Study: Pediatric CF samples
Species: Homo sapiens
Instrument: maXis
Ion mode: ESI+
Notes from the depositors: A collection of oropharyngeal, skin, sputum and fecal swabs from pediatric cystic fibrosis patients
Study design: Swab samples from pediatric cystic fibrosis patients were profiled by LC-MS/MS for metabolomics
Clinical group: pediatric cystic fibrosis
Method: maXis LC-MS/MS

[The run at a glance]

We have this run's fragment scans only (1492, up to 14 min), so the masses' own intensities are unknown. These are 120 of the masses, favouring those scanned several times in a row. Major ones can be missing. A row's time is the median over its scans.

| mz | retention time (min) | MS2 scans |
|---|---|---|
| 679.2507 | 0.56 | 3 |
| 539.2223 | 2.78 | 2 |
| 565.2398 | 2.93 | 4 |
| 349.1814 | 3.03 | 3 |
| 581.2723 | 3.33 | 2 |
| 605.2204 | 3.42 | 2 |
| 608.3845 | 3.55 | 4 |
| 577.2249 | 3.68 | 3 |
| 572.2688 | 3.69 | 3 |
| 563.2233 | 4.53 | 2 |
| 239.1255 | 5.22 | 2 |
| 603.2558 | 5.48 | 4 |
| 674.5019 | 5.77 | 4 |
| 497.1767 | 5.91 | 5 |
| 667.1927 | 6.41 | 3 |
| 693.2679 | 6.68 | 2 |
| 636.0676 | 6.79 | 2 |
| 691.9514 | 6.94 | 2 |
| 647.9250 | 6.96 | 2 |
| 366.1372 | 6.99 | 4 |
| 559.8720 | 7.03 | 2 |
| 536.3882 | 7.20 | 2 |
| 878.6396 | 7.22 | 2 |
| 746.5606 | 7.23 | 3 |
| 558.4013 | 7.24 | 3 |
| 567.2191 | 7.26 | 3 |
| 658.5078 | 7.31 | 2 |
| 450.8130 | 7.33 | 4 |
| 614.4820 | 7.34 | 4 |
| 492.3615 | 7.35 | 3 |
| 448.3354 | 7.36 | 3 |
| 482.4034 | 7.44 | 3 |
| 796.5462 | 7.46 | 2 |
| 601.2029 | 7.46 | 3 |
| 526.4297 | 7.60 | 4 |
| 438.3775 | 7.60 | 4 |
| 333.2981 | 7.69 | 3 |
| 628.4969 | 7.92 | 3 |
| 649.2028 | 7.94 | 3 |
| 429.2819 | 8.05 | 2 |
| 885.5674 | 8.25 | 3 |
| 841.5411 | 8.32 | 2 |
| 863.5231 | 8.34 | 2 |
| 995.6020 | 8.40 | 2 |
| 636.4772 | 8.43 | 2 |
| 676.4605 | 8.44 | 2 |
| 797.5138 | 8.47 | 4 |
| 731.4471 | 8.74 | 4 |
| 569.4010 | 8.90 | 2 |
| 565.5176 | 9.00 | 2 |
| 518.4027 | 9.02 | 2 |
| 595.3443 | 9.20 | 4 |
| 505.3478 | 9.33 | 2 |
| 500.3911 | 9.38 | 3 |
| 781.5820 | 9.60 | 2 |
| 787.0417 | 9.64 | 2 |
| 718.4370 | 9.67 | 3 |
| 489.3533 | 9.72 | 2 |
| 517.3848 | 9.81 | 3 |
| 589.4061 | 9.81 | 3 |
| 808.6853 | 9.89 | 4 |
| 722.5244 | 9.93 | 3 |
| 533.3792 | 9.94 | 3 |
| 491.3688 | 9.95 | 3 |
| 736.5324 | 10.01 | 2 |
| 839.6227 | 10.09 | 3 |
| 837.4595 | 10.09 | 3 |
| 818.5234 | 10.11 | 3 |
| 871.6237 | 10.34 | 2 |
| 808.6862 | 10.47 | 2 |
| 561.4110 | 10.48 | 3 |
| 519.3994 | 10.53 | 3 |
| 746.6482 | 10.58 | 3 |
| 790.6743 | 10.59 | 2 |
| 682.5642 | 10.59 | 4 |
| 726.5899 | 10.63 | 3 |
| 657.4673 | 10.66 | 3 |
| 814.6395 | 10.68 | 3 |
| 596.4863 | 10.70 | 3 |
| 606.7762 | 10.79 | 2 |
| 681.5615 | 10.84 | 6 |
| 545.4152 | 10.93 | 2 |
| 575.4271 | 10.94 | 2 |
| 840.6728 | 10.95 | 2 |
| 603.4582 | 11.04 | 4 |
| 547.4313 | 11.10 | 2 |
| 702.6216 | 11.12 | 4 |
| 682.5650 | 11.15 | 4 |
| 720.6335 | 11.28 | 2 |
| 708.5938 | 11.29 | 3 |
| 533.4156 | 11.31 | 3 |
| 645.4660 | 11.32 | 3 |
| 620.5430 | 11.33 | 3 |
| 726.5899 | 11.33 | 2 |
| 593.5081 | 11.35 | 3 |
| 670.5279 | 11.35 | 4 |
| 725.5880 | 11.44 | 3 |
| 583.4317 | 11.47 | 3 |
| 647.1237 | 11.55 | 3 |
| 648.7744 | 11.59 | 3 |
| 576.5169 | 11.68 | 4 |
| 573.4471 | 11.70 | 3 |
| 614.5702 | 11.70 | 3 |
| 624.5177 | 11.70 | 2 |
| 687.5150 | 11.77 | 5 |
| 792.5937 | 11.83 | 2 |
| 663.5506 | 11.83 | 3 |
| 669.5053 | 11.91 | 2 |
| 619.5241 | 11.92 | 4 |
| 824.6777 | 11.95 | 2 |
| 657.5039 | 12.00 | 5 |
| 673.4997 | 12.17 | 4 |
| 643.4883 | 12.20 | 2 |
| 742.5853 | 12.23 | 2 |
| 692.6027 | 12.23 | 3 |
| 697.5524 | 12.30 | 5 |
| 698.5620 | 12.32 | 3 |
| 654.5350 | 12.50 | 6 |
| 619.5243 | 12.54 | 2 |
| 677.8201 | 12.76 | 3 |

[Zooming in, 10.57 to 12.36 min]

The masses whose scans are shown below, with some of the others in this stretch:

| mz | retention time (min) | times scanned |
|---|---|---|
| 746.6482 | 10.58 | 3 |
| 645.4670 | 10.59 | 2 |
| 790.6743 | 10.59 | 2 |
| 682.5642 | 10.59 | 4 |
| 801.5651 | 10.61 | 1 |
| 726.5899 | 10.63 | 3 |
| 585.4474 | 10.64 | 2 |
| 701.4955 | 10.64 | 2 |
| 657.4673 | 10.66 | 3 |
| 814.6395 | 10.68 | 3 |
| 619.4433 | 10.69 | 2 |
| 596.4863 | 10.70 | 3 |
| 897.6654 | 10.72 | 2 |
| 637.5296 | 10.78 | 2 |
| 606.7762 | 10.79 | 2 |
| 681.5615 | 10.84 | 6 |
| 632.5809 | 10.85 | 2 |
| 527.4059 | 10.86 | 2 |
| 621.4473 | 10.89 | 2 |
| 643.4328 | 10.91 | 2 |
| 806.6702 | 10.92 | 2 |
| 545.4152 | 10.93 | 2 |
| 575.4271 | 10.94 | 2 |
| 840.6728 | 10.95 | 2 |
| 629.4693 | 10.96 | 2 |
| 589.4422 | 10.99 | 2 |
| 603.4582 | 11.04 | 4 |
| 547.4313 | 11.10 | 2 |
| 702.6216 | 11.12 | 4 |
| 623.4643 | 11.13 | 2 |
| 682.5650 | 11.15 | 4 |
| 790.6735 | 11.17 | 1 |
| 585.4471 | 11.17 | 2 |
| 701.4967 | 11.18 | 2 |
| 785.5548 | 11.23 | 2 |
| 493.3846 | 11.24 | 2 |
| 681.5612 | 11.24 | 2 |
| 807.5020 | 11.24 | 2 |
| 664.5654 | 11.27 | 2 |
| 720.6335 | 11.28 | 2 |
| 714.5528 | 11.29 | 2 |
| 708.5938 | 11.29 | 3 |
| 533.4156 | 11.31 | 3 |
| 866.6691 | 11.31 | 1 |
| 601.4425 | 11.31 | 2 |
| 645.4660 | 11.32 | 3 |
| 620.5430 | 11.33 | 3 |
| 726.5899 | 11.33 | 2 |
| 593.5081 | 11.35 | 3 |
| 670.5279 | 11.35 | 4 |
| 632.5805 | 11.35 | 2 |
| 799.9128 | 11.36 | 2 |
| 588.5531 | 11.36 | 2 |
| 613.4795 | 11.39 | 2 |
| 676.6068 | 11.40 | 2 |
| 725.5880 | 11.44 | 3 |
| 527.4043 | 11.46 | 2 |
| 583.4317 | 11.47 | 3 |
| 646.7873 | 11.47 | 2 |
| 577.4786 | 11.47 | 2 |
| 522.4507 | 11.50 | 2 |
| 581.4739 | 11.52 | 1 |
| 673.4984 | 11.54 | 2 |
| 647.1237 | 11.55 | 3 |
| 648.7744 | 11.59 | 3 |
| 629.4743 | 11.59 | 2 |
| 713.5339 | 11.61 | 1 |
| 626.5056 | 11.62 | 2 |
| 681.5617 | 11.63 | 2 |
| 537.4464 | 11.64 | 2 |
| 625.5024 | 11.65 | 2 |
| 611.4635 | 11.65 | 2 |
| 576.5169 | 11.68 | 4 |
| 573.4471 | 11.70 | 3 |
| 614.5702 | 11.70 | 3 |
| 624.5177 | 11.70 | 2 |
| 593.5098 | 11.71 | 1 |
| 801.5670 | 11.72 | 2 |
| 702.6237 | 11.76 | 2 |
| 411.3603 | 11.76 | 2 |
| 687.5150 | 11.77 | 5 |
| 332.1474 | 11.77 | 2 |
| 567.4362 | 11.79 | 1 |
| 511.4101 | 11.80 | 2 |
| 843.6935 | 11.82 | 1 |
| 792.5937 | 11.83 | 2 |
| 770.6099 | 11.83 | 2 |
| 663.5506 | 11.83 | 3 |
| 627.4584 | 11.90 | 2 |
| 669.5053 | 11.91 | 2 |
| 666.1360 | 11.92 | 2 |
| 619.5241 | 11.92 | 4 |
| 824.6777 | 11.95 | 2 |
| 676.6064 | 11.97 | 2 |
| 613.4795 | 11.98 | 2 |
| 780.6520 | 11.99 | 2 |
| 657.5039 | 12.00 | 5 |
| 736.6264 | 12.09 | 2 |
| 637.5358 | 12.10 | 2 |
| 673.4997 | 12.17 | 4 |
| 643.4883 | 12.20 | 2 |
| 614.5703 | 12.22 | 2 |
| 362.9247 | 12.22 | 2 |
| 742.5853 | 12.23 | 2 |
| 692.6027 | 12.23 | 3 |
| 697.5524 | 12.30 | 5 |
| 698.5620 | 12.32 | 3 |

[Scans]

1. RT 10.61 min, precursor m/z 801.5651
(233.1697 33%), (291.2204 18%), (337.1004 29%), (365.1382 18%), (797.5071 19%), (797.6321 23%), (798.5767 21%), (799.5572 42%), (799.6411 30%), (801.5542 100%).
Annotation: Ion formula probably C42H82NaO12+. Another ion of the same compound would help confirm this.

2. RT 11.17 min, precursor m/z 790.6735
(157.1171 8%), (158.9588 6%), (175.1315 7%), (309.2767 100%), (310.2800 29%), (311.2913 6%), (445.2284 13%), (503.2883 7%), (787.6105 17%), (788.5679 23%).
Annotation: C45H92NO9+; most likely C45H88O9 as [M+NH4]+. No structure assigned. This scan alone may not settle the call. Confidence 0.74.
Annotated peaks:
m/z 309.2767 C20H37O2+
m/z 175.1315 C9H19O3+
Candidates for C45H88O9 [M+NH4]+, with the chance of each:
0.15 CCCCCCCCC=CCCCCCCCC(=O)OCCOCCOCCOCCOCCOCCOCCOCCCCCCCCCCCCC (in silico)
0.85 none of these

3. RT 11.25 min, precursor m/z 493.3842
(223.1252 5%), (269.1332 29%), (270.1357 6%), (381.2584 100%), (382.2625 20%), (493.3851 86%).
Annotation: C28H54NaO5+; most likely C28H54O5 as [M+Na]+. No structure assigned. This scan alone may not settle the call. Confidence 0.83.
Annotated peaks:
m/z 493.3851 C28H54NaO5+ (precursor)
m/z 381.2584 C20H38NaO5+

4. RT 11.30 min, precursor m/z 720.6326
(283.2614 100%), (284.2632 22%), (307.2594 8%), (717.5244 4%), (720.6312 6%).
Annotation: Tentatively CCCCCCCCCCCCCCCC(=O)OCCOCCOCCOCCOCCOCCOCCCCCCCCCCCCC or a related isomer (C41H82O8, [M+NH4]+). Confidence 0.62.
Annotated peaks:
m/z 720.6312 C41H86NO8+ (precursor)
m/z 283.2614 C18H35O2+

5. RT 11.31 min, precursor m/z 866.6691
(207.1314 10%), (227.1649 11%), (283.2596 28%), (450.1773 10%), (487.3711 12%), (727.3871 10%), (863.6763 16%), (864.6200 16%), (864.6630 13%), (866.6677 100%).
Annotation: Ion formula probably C48H93NNaO10+. Another ion of the same compound would help confirm this.

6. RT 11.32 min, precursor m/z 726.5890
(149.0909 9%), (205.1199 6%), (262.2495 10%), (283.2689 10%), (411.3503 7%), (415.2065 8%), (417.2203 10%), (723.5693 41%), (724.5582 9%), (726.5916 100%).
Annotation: Composition C42H80NO8+; not identified further. This scan alone may not settle the call.

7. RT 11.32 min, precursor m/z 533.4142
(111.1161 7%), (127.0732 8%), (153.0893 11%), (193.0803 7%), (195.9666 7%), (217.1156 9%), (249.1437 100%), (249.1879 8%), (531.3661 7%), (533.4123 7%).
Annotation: Ion formula probably C31H58NaO5+. Another ion of the same compound would help confirm this.

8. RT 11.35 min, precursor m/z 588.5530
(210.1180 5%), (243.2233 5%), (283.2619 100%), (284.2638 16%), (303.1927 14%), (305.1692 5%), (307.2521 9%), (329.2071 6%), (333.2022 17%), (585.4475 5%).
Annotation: C35H74NO5+; most likely C35H70O5 as [M+NH4]+. No structure assigned. This scan alone may not settle the call. Confidence 0.83.
Annotated peaks:
m/z 283.2619 C18H35O2+
Candidates for C35H70O5 [M+NH4]+, with the chance of each:
0.42 2-[2-(2-tridecoxyethoxy)ethoxy]ethyl hexadecanoate, CCCCCCCCCCCCCCCC(=O)OCCOCCOCCOCCCCCCCCCCCCC
0.58 none of these

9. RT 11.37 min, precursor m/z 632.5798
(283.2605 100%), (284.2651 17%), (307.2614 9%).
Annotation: Composition C37H78NO6+; not identified further. This scan alone may not settle the call.

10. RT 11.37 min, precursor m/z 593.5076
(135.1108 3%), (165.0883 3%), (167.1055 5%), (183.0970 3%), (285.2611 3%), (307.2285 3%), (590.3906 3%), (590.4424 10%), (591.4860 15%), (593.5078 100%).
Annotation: Elutes with scan 8, and together they fit one molecule, C35H70O5, as [M+NH4]+ there and [M+Na]+ here. That would make the ion C35H70NaO5+.

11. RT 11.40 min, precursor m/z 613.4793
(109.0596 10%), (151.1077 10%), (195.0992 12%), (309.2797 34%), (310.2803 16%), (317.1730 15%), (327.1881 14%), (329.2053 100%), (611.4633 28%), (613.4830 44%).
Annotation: Ion formula probably C39H65O5+. This scan alone may not settle the call. Much of the strong signal is not assigned to this ion.

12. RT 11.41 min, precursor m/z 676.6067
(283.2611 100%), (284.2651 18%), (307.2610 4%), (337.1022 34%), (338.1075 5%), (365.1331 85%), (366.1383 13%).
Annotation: Likely CCCCCCCCCCCCCCCC(=O)OCCOCCOCCOCCOCCOCCCCCCCCCCCCC or a close isomer (C39H78O7, [M+NH4]+).

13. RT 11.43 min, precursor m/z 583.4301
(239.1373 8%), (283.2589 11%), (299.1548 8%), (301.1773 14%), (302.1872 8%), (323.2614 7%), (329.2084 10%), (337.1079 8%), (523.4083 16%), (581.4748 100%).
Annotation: Ion formula probably C35H60NaO5+. Another ion of the same compound would help confirm this. Much of the strong signal is not assigned to this ion.

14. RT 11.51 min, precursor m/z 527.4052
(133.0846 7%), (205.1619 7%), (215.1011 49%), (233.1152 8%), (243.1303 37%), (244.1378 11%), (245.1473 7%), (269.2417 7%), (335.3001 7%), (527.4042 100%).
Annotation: Ion formula probably C29H55N2O6+. This scan alone may not settle the call.

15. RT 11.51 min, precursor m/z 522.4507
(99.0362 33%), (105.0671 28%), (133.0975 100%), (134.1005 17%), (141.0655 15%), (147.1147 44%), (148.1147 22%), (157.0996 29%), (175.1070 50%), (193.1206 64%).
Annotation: Ion formula probably C32H60NO4+. This scan alone may not settle the call. Much of the strong signal is not assigned to this ion.

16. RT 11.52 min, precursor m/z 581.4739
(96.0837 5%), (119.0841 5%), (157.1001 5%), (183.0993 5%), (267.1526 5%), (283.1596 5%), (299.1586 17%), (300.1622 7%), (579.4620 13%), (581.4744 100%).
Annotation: Ion formula probably C33H66NaO6+. Another ion of the same compound would help confirm this.

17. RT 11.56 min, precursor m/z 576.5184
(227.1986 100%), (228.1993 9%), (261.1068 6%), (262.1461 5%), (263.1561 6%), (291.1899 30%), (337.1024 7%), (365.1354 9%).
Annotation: Composition C33H70NO6+; not identified further. This scan alone may not settle the call.

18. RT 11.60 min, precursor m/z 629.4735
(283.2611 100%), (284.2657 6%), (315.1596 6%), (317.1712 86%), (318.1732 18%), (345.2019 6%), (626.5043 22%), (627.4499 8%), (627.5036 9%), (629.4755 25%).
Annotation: Ion formula probably C39H65O6+. This scan alone may not settle the call. Much of the strong signal is not assigned to this ion.

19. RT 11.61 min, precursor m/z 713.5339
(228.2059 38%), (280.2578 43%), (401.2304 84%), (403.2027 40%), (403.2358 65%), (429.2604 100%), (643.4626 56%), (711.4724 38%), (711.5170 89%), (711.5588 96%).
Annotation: Unassigned.

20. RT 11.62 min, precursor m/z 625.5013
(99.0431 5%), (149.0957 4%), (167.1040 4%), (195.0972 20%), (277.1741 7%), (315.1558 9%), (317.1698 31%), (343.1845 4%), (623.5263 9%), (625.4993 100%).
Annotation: Ion formula probably C35H70NaO7+. Another ion of the same compound would help confirm this.

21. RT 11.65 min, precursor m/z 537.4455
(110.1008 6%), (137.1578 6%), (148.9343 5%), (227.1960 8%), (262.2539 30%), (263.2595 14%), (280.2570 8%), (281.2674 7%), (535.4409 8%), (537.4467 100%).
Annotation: Ion formula probably C31H62NaO5+. Another ion of the same compound would help confirm this.

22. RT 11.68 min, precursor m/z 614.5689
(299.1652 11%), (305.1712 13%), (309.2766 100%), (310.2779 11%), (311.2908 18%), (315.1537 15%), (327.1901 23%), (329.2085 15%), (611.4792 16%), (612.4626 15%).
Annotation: Ion formula probably C37H76NO5+.

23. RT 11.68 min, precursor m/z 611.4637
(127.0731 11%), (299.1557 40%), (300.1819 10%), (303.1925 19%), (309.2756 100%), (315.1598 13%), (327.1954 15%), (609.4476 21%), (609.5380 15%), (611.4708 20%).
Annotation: Ion formula probably C37H64NaO5+.
Annotated peaks:
m/z 327.1954 C21H27O3+
m/z 309.2756 C18H38NaO2+
m/z 303.1925 C17H28NaO3+
m/z 127.0731 C5H12NaO2+

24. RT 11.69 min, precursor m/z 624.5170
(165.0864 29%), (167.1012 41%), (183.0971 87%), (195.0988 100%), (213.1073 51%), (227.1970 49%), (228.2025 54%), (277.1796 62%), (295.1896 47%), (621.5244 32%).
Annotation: Ion formula probably C37H70NO6+. This scan alone may not settle the call. Much of the strong signal is not assigned to this ion.

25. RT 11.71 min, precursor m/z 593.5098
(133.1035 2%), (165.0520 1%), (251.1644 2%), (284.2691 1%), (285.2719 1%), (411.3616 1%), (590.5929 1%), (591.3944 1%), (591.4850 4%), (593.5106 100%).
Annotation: Ion formula probably C35H70NaO5+. Another ion of the same compound would help confirm this.

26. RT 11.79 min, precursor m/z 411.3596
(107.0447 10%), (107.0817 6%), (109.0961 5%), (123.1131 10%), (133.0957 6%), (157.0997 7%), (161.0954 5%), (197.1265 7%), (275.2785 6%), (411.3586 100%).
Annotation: Ion formula probably C29H47O+. This scan alone may not settle the call.

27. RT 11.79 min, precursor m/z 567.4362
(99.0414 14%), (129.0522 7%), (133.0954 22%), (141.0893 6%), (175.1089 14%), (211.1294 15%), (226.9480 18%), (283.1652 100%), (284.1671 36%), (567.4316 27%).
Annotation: Ion formula probably C37H59O4+. This scan alone may not settle the call. Much of the strong signal is not assigned to this ion.

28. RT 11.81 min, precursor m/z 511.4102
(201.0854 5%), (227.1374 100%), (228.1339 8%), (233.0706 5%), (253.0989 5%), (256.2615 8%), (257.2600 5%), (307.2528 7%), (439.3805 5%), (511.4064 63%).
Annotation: Formula candidates: C29H55N2O5+, score 0.10.

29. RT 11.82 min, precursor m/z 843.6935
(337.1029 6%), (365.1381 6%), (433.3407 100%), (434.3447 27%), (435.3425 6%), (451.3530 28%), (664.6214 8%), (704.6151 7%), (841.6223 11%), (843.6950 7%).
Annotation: Ion formula probably C58H92NaO2+. Confidence 0.85.
Annotated peaks:
m/z 843.6950 C58H92NaO2+ (precursor)
m/z 451.3530 C29H48NaO2+
m/z 433.3407 C29H46NaO+

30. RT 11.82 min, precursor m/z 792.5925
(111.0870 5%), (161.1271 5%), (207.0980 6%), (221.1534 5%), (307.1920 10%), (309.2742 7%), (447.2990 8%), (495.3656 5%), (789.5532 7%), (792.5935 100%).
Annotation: Composition C44H83NNaO9+; not identified further. Another ion of the same compound would help confirm this.

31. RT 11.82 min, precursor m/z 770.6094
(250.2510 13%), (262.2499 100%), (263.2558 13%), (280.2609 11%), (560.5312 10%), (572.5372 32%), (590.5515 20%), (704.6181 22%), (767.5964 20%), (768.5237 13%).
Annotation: Composition C44H84NO9+; not identified further.

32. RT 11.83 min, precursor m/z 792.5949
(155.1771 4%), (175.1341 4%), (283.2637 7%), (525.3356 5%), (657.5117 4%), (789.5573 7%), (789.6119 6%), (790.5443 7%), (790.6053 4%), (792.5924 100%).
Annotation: Composition C44H83NNaO9+; not identified further. Another ion of the same compound would help confirm this.

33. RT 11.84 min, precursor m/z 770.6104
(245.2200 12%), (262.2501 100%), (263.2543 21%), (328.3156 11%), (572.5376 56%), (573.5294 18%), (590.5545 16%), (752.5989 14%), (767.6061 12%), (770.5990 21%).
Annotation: Composition C44H84NO9+; not identified further. This scan alone may not settle the call.

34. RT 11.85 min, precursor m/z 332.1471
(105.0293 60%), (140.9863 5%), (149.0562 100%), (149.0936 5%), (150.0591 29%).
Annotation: Composition C18H22NO5+; not identified further. This scan alone may not settle the call. Much of the strong signal is not assigned to this ion.

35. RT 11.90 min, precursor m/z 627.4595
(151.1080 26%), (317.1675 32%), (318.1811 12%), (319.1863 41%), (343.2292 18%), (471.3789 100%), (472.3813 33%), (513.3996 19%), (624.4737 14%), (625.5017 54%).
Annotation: Ion formula probably C37H64NaO6+. Another ion of the same compound would help confirm this. Confidence 0.54.
Annotated peaks:
m/z 471.3789 C29H52NaO3+
m/z 319.1863 C17H28NaO4+
m/z 318.1811 C19H26O4+•
m/z 151.1080 C8H16NaO+

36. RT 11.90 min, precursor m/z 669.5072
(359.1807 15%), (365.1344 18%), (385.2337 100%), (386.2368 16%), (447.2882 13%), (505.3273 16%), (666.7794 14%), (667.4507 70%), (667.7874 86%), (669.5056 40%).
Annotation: Ion formula probably C42H69O6+. This scan alone may not settle the call. Much of the strong signal is not assigned to this ion.

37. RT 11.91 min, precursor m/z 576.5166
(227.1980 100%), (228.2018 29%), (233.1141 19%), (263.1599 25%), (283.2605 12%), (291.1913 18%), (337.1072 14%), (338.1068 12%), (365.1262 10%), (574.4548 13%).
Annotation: Composition C33H70NO6+; not identified further. This scan alone may not settle the call. Much of the strong signal is not assigned to this ion.

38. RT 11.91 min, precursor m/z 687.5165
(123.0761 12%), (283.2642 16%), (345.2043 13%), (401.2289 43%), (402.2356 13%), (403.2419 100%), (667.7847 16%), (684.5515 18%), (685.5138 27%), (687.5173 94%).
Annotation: Unassigned.

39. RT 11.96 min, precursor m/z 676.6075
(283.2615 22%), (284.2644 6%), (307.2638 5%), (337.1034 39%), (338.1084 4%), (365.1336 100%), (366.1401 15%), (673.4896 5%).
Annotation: Ion formula probably C39H82NO7+.

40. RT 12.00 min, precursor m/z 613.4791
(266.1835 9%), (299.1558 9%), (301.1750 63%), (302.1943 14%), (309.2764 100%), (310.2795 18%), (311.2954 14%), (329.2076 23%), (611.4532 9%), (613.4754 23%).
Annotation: Ion formula probably C39H65O5+. This scan alone may not settle the call.

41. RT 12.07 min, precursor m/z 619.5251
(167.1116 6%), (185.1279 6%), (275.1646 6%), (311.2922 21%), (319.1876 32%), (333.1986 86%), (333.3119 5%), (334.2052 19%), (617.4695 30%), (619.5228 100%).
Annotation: Ion formula probably C37H72NaO5+. Another ion of the same compound would help confirm this.

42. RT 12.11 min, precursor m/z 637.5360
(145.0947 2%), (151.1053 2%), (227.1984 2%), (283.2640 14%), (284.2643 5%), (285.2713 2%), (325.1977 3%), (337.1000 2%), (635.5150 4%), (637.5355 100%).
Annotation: Ion formula probably C39H73O6+. This scan alone may not settle the call.

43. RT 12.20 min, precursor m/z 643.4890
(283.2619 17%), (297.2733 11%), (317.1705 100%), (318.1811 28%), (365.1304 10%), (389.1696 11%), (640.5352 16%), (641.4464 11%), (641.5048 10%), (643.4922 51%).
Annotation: Ion formula probably C38H68NaO6+. Confidence 0.60.
Annotated peaks:
m/z 643.4922 C38H68NaO6+ (precursor)
m/z 318.1811 C19H26O4+•
m/z 317.1705 C17H26NaO4+
m/z 283.2619 C18H35O2+

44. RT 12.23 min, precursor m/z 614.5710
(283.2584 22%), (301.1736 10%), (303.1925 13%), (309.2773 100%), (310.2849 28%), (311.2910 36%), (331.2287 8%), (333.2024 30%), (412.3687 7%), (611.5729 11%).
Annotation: Ion formula probably C37H76NO5+. Confidence 0.58.
Annotated peaks:
m/z 309.2773 C20H37O2+

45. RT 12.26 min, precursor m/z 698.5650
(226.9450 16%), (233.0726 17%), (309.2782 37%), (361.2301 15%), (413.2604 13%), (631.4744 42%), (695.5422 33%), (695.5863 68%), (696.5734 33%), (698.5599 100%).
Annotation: Unassigned.

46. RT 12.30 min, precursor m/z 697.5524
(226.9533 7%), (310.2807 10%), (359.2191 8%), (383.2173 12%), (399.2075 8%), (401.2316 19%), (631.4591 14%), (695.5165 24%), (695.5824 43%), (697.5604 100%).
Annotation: Unassigned.

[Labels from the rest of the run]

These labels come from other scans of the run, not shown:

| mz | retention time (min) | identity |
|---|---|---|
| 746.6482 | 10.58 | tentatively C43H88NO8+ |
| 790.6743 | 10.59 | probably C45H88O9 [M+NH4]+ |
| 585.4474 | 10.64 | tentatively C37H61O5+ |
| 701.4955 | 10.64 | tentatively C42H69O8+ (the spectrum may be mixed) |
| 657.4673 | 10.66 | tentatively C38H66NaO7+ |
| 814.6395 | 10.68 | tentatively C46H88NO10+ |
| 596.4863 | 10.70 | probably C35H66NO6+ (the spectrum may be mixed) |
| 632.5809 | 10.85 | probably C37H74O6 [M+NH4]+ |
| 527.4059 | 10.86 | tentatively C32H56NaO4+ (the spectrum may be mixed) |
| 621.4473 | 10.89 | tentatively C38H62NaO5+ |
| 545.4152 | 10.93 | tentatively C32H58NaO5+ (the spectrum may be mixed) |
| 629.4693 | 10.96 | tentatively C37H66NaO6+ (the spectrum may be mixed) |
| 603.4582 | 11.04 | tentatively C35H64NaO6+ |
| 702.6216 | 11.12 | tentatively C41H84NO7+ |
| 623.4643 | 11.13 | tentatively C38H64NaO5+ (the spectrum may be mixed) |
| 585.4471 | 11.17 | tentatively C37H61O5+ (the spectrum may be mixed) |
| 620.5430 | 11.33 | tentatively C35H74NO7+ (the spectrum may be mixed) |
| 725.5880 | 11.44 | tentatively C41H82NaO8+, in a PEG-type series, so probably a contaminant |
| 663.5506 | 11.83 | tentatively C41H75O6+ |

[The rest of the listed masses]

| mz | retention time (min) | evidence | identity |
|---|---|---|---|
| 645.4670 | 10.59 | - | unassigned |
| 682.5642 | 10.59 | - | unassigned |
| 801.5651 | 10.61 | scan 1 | tentatively C42H82NaO12+ |
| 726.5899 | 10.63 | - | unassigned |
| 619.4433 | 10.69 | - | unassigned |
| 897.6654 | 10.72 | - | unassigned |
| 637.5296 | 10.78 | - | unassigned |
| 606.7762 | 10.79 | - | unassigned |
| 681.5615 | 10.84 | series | probably an ethoxylated polymer, in a series with steps of C2H4O |
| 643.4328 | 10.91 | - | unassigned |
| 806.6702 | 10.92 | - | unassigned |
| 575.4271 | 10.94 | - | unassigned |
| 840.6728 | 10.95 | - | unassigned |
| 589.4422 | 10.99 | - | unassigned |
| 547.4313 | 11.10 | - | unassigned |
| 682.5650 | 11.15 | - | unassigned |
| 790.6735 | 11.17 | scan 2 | probably C45H88O9 [M+NH4]+ |
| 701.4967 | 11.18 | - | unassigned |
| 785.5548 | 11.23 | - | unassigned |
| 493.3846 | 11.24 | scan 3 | probably C28H54O5 [M+Na]+ |
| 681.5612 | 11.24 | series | probably an ethoxylated polymer, in a series with steps of C2H4O |
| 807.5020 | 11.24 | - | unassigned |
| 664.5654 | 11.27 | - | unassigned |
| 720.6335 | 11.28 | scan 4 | tentatively CCCCCCCCCCCCCCCC(=O)OCCOCCOCCOCCOCCOCCOCCCCCCCCCCCCC or an isomer, C41H82O8 [M+NH4]+, usually a lab contaminant |
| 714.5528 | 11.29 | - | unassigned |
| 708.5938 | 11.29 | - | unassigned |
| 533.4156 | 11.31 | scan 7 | tentatively C31H58NaO5+ |
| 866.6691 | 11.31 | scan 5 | tentatively C48H93NNaO10+ |
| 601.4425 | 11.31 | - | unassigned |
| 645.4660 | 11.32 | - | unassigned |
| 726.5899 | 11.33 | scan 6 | probably C42H80NO8+ |
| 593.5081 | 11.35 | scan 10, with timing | probably [M+Na]+ of the molecule that gives 588.5531 (C35H70O5) |
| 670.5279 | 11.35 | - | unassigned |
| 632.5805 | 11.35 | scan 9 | probably C37H78NO6+ |
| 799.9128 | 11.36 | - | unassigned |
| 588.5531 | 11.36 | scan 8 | probably C35H70O5 [M+NH4]+ |
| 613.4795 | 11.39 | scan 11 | tentatively C39H65O5+ (the spectrum may be mixed) |
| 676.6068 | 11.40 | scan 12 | likely CCCCCCCCCCCCCCCC(=O)OCCOCCOCCOCCOCCOCCCCCCCCCCCCC or an isomer, C39H78O7 [M+NH4]+, usually a lab contaminant |
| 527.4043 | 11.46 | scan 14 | tentatively C29H55N2O6+ |
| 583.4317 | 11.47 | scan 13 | tentatively C35H60NaO5+ (the spectrum may be mixed) |
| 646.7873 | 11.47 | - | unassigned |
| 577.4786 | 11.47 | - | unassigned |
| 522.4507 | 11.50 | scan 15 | tentatively C32H60NO4+ (the spectrum may be mixed) |
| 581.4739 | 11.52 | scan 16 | tentatively C33H66NaO6+ |
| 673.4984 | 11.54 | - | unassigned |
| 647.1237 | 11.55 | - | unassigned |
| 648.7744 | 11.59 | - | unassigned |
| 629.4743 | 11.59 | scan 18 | tentatively C39H65O6+ (the spectrum may be mixed) |
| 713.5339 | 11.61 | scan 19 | unassigned |
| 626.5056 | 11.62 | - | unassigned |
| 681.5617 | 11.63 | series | probably an ethoxylated polymer, in a series with steps of C2H4O |
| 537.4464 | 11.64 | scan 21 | tentatively C31H62NaO5+ |
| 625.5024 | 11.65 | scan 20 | tentatively C35H70NaO7+ |
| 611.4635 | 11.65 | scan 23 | tentatively C37H64NaO5+ |
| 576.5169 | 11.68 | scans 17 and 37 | probably C33H70NO6+ |
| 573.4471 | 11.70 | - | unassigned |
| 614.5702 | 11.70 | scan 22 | tentatively C37H76NO5+ |
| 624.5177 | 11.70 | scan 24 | tentatively C37H70NO6+ (the spectrum may be mixed) |
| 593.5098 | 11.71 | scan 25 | tentatively C35H70NaO5+, in a PEG-type series, so probably a contaminant |
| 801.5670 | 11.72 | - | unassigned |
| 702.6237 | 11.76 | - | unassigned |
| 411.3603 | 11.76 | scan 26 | tentatively C29H47O+ |
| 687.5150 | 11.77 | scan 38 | unassigned |
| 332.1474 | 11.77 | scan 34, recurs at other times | probably C18H22NO5+ (the spectrum may be mixed) (perhaps background, or a peak's tail) |
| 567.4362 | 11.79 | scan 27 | tentatively C37H59O4+ (the spectrum may be mixed) |
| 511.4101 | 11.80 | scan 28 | unassigned |
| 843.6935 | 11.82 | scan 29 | tentatively C58H92NaO2+ |
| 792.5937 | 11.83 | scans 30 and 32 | probably C44H83NNaO9+ |
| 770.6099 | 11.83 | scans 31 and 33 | probably C44H84NO9+ |
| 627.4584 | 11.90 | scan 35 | tentatively C37H64NaO6+ |
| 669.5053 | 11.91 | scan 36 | tentatively C42H69O6+ (the spectrum may be mixed) |
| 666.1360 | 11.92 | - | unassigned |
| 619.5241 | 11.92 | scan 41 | tentatively C37H72NaO5+ |
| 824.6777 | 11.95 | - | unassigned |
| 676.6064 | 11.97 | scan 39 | tentatively C39H82NO7+ |
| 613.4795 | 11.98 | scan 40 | tentatively C39H65O5+ |
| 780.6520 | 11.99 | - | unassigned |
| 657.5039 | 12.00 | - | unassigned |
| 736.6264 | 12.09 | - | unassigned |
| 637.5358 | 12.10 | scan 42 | tentatively C39H73O6+, in a PEG-type series, so probably a contaminant |
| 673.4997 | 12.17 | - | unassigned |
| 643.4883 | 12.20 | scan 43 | tentatively C38H68NaO6+ |
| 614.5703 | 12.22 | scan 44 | tentatively C37H76NO5+ |
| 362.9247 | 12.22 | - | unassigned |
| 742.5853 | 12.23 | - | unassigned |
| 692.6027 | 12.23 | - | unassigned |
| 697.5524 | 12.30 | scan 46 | unassigned |
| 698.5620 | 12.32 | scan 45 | unassigned |

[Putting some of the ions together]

- At 11.36 min, 2 masses probably come from one molecule, C35H70O5: 588.5531 [M+NH4]+ and 593.5081 [M+Na]+.